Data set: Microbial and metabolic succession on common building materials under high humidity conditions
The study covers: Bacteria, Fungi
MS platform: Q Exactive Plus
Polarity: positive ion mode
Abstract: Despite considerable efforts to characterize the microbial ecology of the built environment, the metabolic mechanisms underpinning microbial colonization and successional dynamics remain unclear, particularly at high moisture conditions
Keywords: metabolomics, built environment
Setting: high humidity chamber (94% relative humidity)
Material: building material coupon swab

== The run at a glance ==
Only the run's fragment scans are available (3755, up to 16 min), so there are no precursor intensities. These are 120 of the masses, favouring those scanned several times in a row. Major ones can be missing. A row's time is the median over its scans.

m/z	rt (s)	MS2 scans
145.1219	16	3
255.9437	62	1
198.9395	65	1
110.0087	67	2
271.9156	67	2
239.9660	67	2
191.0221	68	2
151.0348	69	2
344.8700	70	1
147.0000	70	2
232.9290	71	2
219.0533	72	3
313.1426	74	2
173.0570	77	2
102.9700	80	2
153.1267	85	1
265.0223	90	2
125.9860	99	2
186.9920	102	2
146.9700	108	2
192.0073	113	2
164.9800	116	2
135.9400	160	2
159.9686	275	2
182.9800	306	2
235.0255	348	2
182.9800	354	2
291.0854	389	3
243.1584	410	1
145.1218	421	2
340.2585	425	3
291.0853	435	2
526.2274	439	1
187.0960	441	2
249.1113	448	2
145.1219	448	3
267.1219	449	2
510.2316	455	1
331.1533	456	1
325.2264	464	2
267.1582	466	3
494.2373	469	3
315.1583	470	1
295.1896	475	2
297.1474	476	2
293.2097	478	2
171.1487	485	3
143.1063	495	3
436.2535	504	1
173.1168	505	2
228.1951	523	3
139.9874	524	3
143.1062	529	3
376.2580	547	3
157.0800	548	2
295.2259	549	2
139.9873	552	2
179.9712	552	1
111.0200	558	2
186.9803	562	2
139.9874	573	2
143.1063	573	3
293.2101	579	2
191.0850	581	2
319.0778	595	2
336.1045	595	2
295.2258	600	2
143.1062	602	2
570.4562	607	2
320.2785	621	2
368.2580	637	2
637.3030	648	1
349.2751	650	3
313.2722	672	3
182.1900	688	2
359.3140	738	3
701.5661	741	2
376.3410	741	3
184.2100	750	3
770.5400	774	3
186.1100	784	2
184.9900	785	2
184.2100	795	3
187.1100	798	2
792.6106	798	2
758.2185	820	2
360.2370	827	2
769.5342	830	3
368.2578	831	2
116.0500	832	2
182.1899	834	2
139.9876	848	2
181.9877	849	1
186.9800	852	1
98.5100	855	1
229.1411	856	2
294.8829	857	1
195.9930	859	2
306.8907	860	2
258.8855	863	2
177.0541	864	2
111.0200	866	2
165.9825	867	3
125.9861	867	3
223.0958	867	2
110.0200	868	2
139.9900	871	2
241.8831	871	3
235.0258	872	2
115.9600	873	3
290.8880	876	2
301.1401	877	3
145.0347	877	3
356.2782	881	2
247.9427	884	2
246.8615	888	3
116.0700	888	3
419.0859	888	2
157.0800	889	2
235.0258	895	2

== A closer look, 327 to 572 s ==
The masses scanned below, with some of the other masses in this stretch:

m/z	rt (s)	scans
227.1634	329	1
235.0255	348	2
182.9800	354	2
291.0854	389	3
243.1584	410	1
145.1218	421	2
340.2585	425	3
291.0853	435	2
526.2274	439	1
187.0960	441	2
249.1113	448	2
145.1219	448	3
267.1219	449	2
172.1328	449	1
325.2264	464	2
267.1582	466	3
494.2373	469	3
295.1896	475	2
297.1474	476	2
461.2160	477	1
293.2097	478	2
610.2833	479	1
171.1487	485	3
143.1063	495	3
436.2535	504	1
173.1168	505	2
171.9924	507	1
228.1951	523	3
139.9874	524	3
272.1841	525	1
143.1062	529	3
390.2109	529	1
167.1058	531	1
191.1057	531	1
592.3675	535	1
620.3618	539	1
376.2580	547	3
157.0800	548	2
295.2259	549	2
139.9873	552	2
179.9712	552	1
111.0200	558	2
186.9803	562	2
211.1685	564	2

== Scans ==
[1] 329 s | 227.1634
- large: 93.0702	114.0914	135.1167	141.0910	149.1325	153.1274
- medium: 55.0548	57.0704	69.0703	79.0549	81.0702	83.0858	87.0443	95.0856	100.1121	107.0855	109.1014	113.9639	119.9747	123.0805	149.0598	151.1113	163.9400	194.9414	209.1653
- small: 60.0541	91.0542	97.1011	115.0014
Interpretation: C13H23O3+; most likely C13H22O3 as [M+H]+. No structure assigned.
Assigned peaks:
  55.0548: C4H7+
  57.0704: C4H9+
  69.0703: C5H9+
  79.0549: C6H7+
  81.0702: C6H9+
  83.0858: C6H11+
  87.0443: C4H7O2+
  91.0542: C7H7+
  93.0702: C7H9+
  95.0856: C7H11+
  97.1011: C7H13+
  107.0855: C8H11+
  109.1014: C8H13+
  123.0805: C8H11O+
  135.1167: C10H15+
  141.0910: C8H13O2+
  149.1325: C11H17+
  151.1113: C10H15O+
  153.1274: C10H17O+
Ranked candidates for C13H22O3 [M+H]+:
  Methyl dihydrojasmonate, CCCCCC1C(=O)CCC1CC(=O)OC (10%)
  none of these (90%)

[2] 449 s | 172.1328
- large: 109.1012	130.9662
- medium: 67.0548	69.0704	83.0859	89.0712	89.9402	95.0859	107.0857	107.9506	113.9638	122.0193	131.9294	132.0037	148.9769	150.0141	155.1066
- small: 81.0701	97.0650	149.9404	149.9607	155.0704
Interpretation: C9H18NO2+; most likely C9H14O2 as [M+NH4]+. No structure assigned.

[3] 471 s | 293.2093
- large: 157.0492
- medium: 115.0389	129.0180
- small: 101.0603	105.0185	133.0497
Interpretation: Tentative composition C18H29O3+. This scan alone may not settle the call. Some main peaks are unassigned, so the spectrum may be mixed.

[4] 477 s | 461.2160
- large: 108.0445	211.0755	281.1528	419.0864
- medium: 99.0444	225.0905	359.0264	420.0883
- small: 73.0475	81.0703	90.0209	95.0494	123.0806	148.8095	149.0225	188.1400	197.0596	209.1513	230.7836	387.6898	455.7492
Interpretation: Tentative composition C25H33O8+. Another ion of the same compound would help confirm this. Some main peaks are unassigned, so the spectrum may be mixed.

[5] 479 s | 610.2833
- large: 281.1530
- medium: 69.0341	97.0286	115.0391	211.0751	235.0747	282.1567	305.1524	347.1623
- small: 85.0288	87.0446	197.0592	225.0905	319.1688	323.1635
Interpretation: [M+NH4]+ of C30H40O12; a weak lead is Aceroside III, OCC1(O)COC(OCC2OC(OC3CCCCc4ccc(O)c(c4)Oc4ccc(cc4)CC3)C(O)C(O)C2O)C1O or something close to it.
Assigned peaks:
  69.0341: C4H5O+
  85.0288: C4H5O2+
  87.0446: C4H7O2+
  97.0286: C5H5O2+
  115.0391: C5H7O3+
  197.0592: C13H9O2+
  211.0751: C14H11O2+
  225.0905: C15H13O2+
  235.0747: C16H11O2+
  281.1530: C19H21O2+
  305.1524: C21H21O2+
  319.1688: C22H23O2+
  323.1635: C21H23O3+
Ranked candidates for C30H40O12 [M+NH4]+:
  Aceroside III, OCC1(O)COC(OCC2OC(OC3CCCCc4ccc(O)c(c4)Oc4ccc(cc4)CC3)C(O)C(O)C2O)C1O (34%)
  OCC1(O)COC(OCC2OC(OC3CCCCc4ccc(O)c(c4)Oc4cccc(c4)CC3)C(O)C(O)C2O)C1O (13%)
  none of these (53%)

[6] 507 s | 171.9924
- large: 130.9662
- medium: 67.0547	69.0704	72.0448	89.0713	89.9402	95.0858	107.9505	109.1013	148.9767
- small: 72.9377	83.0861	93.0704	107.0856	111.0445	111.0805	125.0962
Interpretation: Probably not a sample metabolite as such: iron adduct ion, FeC4H8N2O2+.

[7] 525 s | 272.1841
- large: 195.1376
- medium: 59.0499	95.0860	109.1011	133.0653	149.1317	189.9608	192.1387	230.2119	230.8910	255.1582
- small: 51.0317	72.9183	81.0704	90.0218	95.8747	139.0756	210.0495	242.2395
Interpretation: The ion is C14H26NO4+.
Assigned peaks:
  59.0499: C3H7O+
  81.0704: C6H9+
  95.0860: C7H11+
  109.1011: C8H13+
  133.0653: C9H9O+
  139.0756: C8H11O2+
  149.1317: C11H17+
  192.1387: C12H18NO+
  195.1376: C12H19O2+
  255.1582: C14H23O4+

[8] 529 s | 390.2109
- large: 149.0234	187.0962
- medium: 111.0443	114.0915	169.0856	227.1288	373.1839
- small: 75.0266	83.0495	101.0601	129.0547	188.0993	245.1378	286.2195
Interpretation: The ion is C18H32NO8+.
Assigned peaks:
  83.0495: C5H7O+
  101.0601: C5H9O2+
  111.0443: C6H7O2+
  129.0547: C6H9O3+
  149.0234: C8H5O3+
  169.0856: C9H13O3+
  187.0962: C9H15O4+
  245.1378: C12H21O5+
  373.1839: C18H29O8+

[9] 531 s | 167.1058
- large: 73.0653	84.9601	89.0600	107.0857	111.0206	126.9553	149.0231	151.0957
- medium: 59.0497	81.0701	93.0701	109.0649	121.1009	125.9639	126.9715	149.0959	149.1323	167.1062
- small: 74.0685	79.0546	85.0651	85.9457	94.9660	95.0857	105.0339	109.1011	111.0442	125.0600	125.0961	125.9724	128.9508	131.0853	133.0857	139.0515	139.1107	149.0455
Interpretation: Tentative composition C10H15O2+. Some main peaks are unassigned, so the spectrum may be mixed.

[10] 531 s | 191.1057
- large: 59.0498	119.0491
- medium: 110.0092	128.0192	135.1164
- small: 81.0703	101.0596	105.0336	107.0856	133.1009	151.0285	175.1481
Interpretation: Tentative composition C12H15O2+.
Assigned peaks:
  59.0498: C3H7O+
  81.0703: C6H9+
  101.0596: C5H9O2+
  105.0336: C7H5O+
  107.0856: C8H11+
  119.0491: C8H7O+
  133.1009: C10H13+
  135.1164: C10H15+

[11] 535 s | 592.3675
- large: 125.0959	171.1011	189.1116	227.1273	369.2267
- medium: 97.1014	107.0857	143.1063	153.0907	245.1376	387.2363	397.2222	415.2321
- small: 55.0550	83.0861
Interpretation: C29H54NO11+; most likely C29H50O11 as [M+NH4]+. No structure assigned.
Assigned peaks:
  55.0550: C4H7+
  83.0861: C6H11+
  97.1014: C7H13+
  107.0857: C8H11+
  125.0959: C8H13O+
  143.1063: C8H15O2+
  153.0907: C9H13O2+
  171.1011: C9H15O3+
  189.1116: C9H17O4+
  227.1273: C12H19O4+
  245.1376: C12H21O5+
  369.2267: C20H33O6+
  387.2363: C20H35O7+
  415.2321: C21H35O8+

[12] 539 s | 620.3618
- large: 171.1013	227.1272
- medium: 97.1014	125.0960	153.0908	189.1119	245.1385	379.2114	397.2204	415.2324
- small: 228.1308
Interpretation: Tentative composition C30H54NO12+.
Assigned peaks:
  97.1014: C7H13+
  125.0960: C8H13O+
  153.0908: C9H13O2+
  171.1013: C9H15O3+
  189.1119: C9H17O4+
  227.1272: C12H19O4+
  245.1385: C12H21O5+
  397.2204: C21H33O7+
  415.2324: C21H35O8+

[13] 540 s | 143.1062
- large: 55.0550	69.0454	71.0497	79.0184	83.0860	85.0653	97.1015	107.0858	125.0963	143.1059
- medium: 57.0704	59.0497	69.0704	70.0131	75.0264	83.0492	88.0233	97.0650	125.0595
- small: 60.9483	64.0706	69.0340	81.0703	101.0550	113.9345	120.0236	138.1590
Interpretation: C8H15O2+; most likely C8H14O2 as [M+H]+. No structure assigned.
Assigned peaks:
  55.0550: C4H7+
  57.0704: C4H9+
  59.0497: C3H7O+
  69.0340: C4H5O+
  69.0704: C5H9+
  71.0497: C4H7O+
  81.0703: C6H9+
  83.0492: C5H7O+
  83.0860: C6H11+
  85.0653: C5H9O+
  97.0650: C6H9O+
  97.1015: C7H13+
  107.0858: C8H11+
  125.0963: C8H13O+
  143.1059: precursor
Ranked candidates for C8H14O2 [M+H]+:
  CCCC1CCCC(=O)O1 (15%)
  Cyclohexyl acetate, CC(=O)OC1CCCCC1 (7%)
  hex-2-enyl acetate, CCCC=CCOC(C)=O (3%)
  none of these (75%)

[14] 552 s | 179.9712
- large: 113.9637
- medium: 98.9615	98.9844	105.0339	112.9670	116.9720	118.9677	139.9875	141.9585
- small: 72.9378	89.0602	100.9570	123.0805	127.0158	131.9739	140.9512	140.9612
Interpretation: Likely inorganic or metal-containing ion.

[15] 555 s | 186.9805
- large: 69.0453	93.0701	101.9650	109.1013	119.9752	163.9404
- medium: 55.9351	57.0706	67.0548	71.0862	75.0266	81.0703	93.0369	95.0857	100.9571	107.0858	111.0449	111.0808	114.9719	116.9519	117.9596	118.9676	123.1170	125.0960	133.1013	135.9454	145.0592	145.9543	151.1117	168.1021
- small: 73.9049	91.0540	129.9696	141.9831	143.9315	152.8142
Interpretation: Unknown.

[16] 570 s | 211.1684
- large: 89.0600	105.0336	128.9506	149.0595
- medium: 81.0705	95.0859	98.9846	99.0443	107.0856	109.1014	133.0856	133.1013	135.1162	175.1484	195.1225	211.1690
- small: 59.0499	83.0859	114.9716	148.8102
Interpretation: C13H23O2+; most likely C13H22O2 as [M+H]+. No structure assigned. Some main peaks are unassigned, so the spectrum may be mixed.

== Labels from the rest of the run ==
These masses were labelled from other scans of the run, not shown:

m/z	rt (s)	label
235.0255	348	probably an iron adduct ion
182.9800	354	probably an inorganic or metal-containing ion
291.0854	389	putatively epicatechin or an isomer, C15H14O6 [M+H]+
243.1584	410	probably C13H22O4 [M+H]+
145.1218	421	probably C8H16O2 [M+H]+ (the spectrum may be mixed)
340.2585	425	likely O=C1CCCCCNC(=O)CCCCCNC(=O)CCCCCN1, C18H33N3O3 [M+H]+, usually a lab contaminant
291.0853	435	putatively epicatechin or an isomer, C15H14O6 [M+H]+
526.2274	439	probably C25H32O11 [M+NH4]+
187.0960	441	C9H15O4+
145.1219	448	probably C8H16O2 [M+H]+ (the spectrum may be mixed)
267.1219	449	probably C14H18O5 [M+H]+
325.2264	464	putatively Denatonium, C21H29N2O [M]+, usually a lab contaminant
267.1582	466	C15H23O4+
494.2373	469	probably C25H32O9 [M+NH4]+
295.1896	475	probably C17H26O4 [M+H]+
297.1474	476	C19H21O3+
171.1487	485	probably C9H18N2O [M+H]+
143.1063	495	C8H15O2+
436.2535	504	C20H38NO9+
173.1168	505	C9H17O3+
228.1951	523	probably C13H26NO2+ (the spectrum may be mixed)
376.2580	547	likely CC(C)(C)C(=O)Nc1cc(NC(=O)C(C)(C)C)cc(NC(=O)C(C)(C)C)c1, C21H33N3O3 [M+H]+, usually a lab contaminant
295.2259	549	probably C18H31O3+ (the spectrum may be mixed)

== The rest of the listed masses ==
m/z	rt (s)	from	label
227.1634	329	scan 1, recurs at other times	probably C13H22O3 [M+H]+ (perhaps background, or a peak's tail)
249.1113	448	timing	probably [M+H-H2O]+ of the molecule that gives 267.1219 (C14H18O5)
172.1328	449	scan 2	probably C9H14O2 [M+NH4]+
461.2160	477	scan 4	tentatively C25H33O8+ (the spectrum may be mixed)
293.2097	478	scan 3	tentatively C18H29O3+ (the spectrum may be mixed)
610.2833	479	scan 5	tentatively Aceroside III or an isomer, C30H40O12 [M+NH4]+
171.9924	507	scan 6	probably an iron adduct ion
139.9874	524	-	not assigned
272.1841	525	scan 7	C14H26NO4+
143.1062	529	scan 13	probably C8H14O2 [M+H]+
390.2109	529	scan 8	C18H32NO8+
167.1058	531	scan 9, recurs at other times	tentatively C10H15O2+ (the spectrum may be mixed) (perhaps background, or a peak's tail)
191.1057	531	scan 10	tentatively C12H15O2+
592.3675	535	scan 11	probably C29H50O11 [M+NH4]+
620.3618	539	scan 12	tentatively C30H54NO12+
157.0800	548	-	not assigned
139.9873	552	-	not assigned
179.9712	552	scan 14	probably an inorganic or metal-containing ion
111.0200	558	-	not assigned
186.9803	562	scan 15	not assigned
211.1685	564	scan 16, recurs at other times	probably C13H22O2 [M+H]+ (the spectrum may be mixed) (perhaps background, or a peak's tail)

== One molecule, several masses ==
- At 449 s, 2 masses probably come from one molecule, C14H18O5: 267.1219 [M+H]+ and 249.1113 [M+H-H2O]+.